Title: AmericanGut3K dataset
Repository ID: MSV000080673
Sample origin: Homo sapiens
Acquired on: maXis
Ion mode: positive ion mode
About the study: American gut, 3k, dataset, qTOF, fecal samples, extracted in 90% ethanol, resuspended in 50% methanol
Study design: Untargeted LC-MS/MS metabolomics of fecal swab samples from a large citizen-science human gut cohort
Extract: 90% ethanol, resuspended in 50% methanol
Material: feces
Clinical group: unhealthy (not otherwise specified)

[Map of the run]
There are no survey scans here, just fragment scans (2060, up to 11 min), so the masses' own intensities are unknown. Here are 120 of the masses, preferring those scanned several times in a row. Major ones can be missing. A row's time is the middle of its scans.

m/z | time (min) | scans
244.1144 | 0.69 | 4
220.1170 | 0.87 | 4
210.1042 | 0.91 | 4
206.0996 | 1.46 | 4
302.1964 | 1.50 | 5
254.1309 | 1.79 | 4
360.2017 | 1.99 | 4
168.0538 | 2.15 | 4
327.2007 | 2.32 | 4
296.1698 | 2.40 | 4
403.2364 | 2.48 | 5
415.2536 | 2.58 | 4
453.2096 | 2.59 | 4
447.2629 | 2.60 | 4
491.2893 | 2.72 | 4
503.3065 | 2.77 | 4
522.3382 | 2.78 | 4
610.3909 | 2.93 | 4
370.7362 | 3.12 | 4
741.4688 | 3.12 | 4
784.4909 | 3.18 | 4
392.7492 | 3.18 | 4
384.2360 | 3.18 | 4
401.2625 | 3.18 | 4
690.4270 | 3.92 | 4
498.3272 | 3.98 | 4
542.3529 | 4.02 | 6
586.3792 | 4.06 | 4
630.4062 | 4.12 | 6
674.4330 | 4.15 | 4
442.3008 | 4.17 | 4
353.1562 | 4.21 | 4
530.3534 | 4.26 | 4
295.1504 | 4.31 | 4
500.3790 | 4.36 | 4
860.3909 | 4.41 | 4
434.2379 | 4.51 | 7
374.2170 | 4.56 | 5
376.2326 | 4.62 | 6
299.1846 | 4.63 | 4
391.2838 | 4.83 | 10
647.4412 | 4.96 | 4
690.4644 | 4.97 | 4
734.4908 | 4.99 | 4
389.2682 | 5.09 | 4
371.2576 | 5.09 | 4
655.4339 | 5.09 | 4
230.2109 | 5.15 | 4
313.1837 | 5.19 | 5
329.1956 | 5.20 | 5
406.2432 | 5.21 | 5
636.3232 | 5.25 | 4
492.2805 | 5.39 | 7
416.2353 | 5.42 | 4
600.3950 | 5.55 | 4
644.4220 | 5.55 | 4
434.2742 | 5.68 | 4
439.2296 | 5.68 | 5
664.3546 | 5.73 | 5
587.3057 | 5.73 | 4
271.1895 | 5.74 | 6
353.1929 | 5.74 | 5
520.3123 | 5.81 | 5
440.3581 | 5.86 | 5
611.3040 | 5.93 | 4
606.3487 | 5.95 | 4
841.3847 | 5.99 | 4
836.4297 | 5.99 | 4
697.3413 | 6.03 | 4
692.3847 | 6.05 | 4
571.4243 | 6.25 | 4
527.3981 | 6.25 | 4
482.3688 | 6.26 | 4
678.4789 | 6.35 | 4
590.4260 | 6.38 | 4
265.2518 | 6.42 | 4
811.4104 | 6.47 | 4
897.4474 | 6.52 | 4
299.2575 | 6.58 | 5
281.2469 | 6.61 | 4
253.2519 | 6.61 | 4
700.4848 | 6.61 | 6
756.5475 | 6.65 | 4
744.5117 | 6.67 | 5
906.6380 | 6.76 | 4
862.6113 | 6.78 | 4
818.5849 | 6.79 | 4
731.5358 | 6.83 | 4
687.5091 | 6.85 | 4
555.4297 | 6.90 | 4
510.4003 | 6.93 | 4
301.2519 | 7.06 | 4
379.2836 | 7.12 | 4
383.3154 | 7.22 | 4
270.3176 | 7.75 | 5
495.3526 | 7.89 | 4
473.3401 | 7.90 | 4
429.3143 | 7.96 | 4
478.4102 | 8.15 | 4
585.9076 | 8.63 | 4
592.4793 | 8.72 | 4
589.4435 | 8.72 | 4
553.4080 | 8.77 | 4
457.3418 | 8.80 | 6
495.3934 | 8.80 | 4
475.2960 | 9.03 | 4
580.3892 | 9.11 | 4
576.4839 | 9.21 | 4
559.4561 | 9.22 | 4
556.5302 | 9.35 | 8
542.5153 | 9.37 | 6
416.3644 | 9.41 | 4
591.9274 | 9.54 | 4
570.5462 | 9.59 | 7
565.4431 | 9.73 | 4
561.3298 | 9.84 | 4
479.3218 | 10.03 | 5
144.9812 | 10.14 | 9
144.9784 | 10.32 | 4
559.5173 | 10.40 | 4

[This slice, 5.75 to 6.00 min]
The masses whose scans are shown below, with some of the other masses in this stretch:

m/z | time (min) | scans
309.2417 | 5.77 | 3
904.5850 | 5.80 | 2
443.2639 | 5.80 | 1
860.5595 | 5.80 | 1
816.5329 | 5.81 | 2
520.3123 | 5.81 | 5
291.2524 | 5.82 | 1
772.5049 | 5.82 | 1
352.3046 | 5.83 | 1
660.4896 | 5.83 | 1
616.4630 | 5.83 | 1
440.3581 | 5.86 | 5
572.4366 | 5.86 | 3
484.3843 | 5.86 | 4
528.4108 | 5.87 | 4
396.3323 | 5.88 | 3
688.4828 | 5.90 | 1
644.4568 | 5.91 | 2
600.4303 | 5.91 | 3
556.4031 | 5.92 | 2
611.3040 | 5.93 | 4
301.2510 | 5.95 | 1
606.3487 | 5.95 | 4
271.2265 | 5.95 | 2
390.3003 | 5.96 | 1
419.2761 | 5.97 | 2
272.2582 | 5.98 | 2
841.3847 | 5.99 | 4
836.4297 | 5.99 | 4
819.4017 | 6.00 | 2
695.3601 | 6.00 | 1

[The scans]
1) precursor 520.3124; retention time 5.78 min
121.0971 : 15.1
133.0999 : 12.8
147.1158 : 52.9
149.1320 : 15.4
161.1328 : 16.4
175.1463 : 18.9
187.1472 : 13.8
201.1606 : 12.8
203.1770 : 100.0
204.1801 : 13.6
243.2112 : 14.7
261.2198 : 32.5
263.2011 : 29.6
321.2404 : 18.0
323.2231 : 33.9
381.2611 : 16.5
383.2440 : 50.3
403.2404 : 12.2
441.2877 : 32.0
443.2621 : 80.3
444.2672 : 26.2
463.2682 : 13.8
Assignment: Composition C25H46NO10+; not identified further. This scan alone may not settle the call.

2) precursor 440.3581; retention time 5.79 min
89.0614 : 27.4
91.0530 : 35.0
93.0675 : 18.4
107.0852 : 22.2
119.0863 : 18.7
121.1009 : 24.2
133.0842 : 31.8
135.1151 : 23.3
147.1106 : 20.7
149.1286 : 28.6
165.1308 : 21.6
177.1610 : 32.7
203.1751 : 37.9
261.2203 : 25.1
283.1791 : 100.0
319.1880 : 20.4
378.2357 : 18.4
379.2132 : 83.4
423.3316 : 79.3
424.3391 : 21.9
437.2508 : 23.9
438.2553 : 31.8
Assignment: Fragment formulas: 423.3316 C22H47O7+, 135.1151 C10H15+, 121.1009 C9H13+, 91.0530 C7H7+. Tentative composition C22H50NO7+.

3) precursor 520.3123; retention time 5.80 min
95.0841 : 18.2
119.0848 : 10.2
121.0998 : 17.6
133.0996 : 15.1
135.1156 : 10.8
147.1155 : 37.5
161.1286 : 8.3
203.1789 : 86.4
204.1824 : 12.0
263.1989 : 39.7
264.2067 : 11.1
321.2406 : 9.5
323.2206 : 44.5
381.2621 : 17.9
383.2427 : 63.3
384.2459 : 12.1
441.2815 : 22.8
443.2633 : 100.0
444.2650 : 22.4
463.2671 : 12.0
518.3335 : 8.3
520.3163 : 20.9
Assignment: Composition C25H46NO10+; not identified further. This scan alone may not settle the call.

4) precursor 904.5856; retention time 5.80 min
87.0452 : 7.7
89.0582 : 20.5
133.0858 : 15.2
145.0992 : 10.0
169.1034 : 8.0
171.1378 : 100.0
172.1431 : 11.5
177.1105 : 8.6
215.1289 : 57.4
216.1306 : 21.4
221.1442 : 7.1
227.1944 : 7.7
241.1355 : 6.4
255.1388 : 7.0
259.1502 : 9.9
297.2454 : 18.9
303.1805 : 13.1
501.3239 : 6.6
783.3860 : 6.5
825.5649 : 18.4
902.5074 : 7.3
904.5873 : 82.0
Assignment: Low-mass fragments fit 171.1378 C10H19O2+, 89.0582 C4H9O2+. Often a marker: 89.0582 (polyethylene glycol unit); isomers are possible.

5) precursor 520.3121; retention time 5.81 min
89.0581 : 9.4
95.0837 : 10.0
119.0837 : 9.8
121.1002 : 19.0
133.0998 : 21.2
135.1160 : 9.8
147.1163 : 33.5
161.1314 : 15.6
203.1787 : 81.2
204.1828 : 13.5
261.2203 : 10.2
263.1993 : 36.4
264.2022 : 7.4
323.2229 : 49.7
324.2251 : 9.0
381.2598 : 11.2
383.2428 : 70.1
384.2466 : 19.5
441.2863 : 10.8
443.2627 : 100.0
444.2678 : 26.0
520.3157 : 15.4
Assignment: Composition C25H46NO10+; not identified further. This scan alone may not settle the call.

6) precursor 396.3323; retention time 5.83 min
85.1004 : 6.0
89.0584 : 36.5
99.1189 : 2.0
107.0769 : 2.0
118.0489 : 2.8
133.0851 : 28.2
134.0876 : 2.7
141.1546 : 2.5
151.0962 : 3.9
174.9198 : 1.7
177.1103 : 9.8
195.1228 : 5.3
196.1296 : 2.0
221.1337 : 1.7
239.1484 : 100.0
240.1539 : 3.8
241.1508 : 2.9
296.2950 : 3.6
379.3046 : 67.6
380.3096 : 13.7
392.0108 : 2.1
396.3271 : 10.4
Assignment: Mass differences fit NH3 to 379.3046. Assigned product ions: 379.3046 C20H43O6+, 239.1484 C10H23O6+. [M+NH4]+ of C20H42O6; a weak lead is 2-[2-[2-[2-(2-decoxyethoxy)ethoxy]ethoxy]ethoxy]ethanol, CCCCCCCCCCOCCOCCOCCOCCOCCO or something close to it. Likely class: Organooxygen compounds.

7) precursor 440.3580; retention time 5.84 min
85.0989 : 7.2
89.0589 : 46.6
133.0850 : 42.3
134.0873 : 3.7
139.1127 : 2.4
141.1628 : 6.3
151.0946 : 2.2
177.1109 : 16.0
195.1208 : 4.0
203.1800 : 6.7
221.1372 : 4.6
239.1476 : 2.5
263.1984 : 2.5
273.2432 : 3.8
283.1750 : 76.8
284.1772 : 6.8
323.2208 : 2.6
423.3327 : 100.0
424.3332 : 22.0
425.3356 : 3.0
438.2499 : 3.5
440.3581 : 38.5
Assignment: Ion C22H50NO7+, likely [M+NH4]+ of C22H46O7; structure open. Likely class: Organooxygen compounds. This scan alone may not settle the call.
Ranked candidates for C22H46O7 [M+NH4]+: CCCCCCCCCCOCCOCCOCCOCCOCCOCCO: 37%; CCCCCCCCC(C)OCCOCCOCCOCCOCCOCCO (in silico): 4%; CCCCCC(CCC)COCCOCCOCCOCCOCCOCCO: 4%; other: 55%

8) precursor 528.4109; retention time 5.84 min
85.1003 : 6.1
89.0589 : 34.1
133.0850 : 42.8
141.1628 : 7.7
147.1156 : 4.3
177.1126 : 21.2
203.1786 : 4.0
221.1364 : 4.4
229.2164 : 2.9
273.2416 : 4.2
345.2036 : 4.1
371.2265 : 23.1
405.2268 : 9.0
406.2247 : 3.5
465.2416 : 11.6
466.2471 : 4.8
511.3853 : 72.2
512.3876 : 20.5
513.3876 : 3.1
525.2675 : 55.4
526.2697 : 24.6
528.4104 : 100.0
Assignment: Assigned ions: 371.2265 C16H35O9+, 89.0589 C4H9O2+. Composition C26H58NO9+; not identified further.

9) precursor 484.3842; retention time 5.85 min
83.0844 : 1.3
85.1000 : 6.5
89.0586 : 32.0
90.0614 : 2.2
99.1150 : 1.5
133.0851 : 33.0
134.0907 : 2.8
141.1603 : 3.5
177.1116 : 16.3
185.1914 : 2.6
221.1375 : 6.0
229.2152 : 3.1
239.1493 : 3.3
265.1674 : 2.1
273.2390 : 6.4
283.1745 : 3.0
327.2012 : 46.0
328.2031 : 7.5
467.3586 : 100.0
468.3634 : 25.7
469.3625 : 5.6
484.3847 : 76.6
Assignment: Assigned ions: 327.2012 C14H31O8+, 89.0586 C4H9O2+, 85.1000 C6H13+. Composition C24H54NO8+; not identified further. Likely class: Organooxygen compounds.

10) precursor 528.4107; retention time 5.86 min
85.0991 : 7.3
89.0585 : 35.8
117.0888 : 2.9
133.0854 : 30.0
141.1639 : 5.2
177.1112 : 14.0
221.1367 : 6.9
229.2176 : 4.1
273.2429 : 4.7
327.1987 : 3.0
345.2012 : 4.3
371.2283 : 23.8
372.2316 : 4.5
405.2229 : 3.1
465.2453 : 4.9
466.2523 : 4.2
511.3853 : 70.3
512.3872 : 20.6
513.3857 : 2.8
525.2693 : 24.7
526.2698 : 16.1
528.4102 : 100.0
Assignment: Fragment formulas: 221.1367 C10H21O5+, 89.0585 C4H9O2+. Ion C26H58NO9+, likely [M+NH4]+ of C26H54O9; structure open.

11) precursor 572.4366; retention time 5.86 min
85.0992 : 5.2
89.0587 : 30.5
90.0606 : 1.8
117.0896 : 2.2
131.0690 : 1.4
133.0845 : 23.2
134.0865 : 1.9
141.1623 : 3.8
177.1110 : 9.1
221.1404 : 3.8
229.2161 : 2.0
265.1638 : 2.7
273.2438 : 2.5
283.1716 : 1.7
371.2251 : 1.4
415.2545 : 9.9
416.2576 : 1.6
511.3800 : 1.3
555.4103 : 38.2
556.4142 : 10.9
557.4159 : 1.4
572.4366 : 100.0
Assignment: Peaks explained: 555.4103 C28H59O10+, 141.1623 C10H21+, 89.0587 C4H9O2+. [M+NH4]+ of C28H58O10; a weak lead is CCCCCCCCCCOCCOCCOCCOCCOCCOCCOCCOCCOCCO or something close to it.
Ranked candidates for C28H58O10 [M+NH4]+: CCCCCCCCCCOCCOCCOCCOCCOCCOCCOCCOCCOCCO: 38%; other: 62%

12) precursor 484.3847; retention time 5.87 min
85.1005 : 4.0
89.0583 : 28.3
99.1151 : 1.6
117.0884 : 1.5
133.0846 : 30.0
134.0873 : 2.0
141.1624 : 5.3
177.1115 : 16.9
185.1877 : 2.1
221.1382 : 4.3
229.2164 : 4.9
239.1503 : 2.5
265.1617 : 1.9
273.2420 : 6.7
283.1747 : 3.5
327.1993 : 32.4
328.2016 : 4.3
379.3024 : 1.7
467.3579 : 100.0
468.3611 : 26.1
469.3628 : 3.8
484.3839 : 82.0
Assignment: Peaks explained: 327.1993 C14H31O8+, 141.1624 C10H21+, 89.0583 C4H9O2+. Composition C24H54NO8+; not identified further.

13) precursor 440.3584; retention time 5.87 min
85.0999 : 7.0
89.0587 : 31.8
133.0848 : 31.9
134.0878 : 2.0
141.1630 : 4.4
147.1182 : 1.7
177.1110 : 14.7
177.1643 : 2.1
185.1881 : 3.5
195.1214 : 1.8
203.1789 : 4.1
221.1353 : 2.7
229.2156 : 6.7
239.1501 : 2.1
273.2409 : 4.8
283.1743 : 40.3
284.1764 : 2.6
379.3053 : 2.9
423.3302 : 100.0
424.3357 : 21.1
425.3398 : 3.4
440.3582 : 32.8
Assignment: Mass differences fit NH3 to 423.3302. Assigned ions: 423.3302 C22H47O7+, 283.1743 C12H27O7+, 229.2156 C14H29O2+, 141.1630 C10H21+, 89.0587 C4H9O2+, 85.0999 C6H13+. [M+NH4]+ of C22H46O7; a weak lead is CCCCCCCCCCOCCOCCOCCOCCOCCOCCO or something close to it. Likely class: Organooxygen compounds.

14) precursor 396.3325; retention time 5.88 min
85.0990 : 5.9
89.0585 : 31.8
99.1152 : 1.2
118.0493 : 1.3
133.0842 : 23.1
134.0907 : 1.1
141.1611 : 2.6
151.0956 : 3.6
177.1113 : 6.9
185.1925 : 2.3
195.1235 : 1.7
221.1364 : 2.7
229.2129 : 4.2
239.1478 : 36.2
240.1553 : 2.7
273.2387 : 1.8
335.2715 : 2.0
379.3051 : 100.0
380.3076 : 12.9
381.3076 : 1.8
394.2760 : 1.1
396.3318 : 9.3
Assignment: Mass differences fit NH3 to 379.3051. Fragment formulas: 379.3051 C20H43O6+, 239.1478 C10H23O6+. [M+NH4]+ of C20H42O6; a weak lead is 2-[2-[2-[2-(2-decoxyethoxy)ethoxy]ethoxy]ethoxy]ethanol, CCCCCCCCCCOCCOCCOCCOCCOCCO or something close to it. Likely class: Organooxygen compounds.
Ranked candidates for C20H42O6 [M+NH4]+: 2-[2-[2-[2-(2-decoxyethoxy)ethoxy]ethoxy]ethoxy]ethanol, CCCCCCCCCCOCCOCCOCCOCCOCCO: 35%; CC(C)CCCCCCCOCCOCCOCCOCCOCCO: 11%; CCCCCCC(C)CCOCCOCCOCCOCCOCCO: 5%; CCCCC(C)CCCCOCCOCCOCCOCCOCCO: 5%; CCCCCCCC(C)COCCOCCOCCOCCOCCO: 5%; other: 39%

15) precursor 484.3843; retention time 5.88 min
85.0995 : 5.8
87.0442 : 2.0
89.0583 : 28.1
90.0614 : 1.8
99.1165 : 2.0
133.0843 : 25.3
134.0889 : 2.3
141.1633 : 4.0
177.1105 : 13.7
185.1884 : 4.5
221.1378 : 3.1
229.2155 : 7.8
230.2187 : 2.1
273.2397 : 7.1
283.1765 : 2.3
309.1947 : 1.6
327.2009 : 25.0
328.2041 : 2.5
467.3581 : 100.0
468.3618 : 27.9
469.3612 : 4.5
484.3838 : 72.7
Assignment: Assigned ions: 327.2009 C14H31O8+, 89.0583 C4H9O2+. Composition C24H54NO8+; not identified further.

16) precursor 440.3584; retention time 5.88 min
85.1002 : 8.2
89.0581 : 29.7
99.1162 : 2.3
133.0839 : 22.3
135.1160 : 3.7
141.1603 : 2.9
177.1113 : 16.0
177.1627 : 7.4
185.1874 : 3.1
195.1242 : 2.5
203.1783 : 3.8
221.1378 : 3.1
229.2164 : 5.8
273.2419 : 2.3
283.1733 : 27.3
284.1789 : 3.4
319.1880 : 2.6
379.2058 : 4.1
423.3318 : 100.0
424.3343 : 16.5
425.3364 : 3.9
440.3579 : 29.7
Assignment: Composition C22H50NO7+; not identified further. This scan alone may not settle the call.

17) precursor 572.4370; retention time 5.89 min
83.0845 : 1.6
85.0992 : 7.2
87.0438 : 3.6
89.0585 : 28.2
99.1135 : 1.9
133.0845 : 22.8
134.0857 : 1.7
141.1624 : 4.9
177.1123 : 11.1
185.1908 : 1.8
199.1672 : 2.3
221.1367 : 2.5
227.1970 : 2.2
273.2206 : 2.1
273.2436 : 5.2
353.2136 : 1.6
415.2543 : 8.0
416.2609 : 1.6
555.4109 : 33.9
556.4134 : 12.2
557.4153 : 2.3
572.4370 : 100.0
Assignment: Tentative composition C28H62NO10+. This scan alone may not settle the call.

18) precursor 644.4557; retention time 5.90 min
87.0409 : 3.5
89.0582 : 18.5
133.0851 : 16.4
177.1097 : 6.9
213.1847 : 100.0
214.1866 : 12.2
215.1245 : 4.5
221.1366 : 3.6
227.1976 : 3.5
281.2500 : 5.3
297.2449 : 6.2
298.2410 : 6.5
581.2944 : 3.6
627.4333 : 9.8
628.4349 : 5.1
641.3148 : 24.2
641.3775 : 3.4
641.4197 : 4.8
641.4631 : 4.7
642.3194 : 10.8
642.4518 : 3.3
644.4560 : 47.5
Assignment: Peaks explained: 213.1847 C13H25O2+, 89.0582 C4H9O2+. Ion C31H66NO12+, likely [M+NH4]+ of C31H62O12; structure open. Likely class: Fatty Acyls.
Ranked candidates for C31H62O12 [M+NH4]+: CCCCCCCCCCC(=O)OCCOCCOCCOCCOCCOCCOCCOCCOCCOCCO (in silico): 19%; other: 81%

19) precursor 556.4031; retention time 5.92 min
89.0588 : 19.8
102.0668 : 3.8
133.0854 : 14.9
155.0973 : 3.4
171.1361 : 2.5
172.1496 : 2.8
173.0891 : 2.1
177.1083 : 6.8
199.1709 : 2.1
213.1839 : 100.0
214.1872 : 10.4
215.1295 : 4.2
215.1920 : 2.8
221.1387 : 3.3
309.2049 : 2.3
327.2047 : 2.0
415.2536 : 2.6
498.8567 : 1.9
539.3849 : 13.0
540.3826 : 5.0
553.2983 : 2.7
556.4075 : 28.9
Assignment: Ion C27H58NO10+, likely [M+NH4]+ of C27H54O10; structure open.
Ranked candidates for C27H54O10 [M+NH4]+: CCCCCCCCCCC(=O)OCCOCCOCCOCCOCCOCCOCCOCCO (in silico): 18%; other: 82%

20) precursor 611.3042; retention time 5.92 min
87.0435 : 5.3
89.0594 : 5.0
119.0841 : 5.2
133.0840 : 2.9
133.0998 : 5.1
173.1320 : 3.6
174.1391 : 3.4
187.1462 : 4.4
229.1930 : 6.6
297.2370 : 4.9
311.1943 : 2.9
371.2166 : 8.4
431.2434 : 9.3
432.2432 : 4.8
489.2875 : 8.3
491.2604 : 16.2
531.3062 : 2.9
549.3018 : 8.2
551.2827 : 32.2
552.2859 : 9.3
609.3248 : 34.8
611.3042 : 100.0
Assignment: Tentative composition C29H48NaO12+. This scan alone may not settle the call.

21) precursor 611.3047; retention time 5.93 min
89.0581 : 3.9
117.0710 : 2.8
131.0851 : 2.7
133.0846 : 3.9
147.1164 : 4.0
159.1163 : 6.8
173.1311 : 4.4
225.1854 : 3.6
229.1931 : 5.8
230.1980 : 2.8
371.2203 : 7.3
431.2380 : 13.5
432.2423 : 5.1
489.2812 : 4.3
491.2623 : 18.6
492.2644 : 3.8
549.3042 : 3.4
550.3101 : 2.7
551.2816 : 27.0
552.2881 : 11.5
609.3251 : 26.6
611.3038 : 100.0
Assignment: Mass differences fit C2H4O2 to 551.2816, C6H12O6 to 431.2380. Tentative composition C29H48NaO12+. This scan alone may not settle the call.

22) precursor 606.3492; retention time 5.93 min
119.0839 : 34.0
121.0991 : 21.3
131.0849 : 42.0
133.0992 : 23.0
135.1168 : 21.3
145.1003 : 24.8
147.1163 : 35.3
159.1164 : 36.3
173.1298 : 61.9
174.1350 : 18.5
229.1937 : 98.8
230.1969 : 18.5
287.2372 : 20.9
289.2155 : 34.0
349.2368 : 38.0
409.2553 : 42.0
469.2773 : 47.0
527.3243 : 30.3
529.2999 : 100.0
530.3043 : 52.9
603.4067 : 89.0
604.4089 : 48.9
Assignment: Tentative composition C29H52NO12+. This scan alone may not settle the call.

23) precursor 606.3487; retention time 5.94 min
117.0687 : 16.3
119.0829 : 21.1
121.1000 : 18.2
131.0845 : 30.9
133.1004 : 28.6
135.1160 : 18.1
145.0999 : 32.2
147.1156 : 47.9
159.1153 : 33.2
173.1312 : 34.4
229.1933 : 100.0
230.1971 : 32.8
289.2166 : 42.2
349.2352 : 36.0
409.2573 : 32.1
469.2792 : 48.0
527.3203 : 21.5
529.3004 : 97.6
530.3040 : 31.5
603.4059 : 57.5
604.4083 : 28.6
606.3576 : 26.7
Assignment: Tentative composition C29H52NO12+. This scan alone may not settle the call.

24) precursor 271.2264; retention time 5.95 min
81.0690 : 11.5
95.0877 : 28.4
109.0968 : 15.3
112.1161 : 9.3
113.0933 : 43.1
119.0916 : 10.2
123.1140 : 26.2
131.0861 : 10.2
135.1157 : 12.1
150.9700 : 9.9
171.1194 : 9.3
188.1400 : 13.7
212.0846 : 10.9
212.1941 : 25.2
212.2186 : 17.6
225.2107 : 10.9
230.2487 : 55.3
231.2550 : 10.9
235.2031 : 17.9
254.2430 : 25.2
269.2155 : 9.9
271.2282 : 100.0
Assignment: Mass differences fit 2 H2O to 235.2031. Low-mass fragments fit 81.0690 C6H9+.

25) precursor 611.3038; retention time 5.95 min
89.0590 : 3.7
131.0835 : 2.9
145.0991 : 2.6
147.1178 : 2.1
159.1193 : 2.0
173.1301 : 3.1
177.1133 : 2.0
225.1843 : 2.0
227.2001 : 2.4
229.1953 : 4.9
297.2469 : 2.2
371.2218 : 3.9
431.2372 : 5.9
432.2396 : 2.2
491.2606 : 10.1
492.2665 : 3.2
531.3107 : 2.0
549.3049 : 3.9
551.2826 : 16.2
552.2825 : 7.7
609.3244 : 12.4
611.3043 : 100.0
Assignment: Mass differences fit C6H12O6 to 431.2372. Tentative composition C29H48NaO12+. This scan alone may not settle the call.

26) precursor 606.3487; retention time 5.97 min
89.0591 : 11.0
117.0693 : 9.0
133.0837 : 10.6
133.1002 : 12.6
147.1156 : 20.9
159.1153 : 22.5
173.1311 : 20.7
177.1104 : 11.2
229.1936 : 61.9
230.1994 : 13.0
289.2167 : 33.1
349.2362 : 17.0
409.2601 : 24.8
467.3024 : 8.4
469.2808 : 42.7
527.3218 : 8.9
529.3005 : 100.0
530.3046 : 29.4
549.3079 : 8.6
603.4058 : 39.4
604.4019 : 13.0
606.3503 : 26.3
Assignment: Tentative composition C29H52NO12+. This scan alone may not settle the call.

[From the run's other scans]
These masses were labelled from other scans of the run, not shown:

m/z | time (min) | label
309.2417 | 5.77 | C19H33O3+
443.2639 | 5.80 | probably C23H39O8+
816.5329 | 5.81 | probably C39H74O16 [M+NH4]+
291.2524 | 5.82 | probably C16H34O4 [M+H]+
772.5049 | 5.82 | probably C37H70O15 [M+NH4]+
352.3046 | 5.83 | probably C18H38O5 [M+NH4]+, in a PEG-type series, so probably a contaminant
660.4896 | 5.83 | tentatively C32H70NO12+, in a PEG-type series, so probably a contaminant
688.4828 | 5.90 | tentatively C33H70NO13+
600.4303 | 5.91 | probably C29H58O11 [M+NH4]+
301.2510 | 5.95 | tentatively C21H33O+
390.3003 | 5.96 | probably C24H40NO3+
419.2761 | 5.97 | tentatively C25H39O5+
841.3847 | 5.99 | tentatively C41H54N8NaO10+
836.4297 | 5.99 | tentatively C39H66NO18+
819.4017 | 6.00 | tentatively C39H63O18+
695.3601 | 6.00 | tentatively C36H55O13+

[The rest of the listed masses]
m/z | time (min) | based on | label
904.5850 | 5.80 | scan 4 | not assigned
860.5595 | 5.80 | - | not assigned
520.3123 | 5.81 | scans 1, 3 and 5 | probably C25H46NO10+
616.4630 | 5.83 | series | likely an ethoxylated polymer, one of a series 44.026 Da apart in neutral mass
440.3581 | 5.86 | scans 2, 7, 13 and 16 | tentatively CCCCCCCCCCOCCOCCOCCOCCOCCOCCO or an isomer, C22H46O7 [M+NH4]+, usually a lab contaminant
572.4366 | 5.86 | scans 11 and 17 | tentatively CCCCCCCCCCOCCOCCOCCOCCOCCOCCOCCOCCOCCO or an isomer, C28H58O10 [M+NH4]+, usually a lab contaminant
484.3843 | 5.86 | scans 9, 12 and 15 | C24H54NO8+, in a PEG-type series, so probably a contaminant
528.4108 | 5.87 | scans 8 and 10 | probably C26H54O9 [M+NH4]+, in a PEG-type series, so probably a contaminant
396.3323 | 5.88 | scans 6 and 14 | tentatively 2-[2-[2-[2-(2-decoxyethoxy)ethoxy]ethoxy]ethoxy]ethanol or an isomer, C20H42O6 [M+NH4]+, usually a lab contaminant
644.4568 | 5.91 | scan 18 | probably C31H62O12 [M+NH4]+
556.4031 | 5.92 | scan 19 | probably C27H54O10 [M+NH4]+
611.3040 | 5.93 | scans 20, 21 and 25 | tentatively C29H48NaO12+
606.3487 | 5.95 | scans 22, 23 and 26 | tentatively C29H52NO12+
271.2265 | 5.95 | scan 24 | not assigned
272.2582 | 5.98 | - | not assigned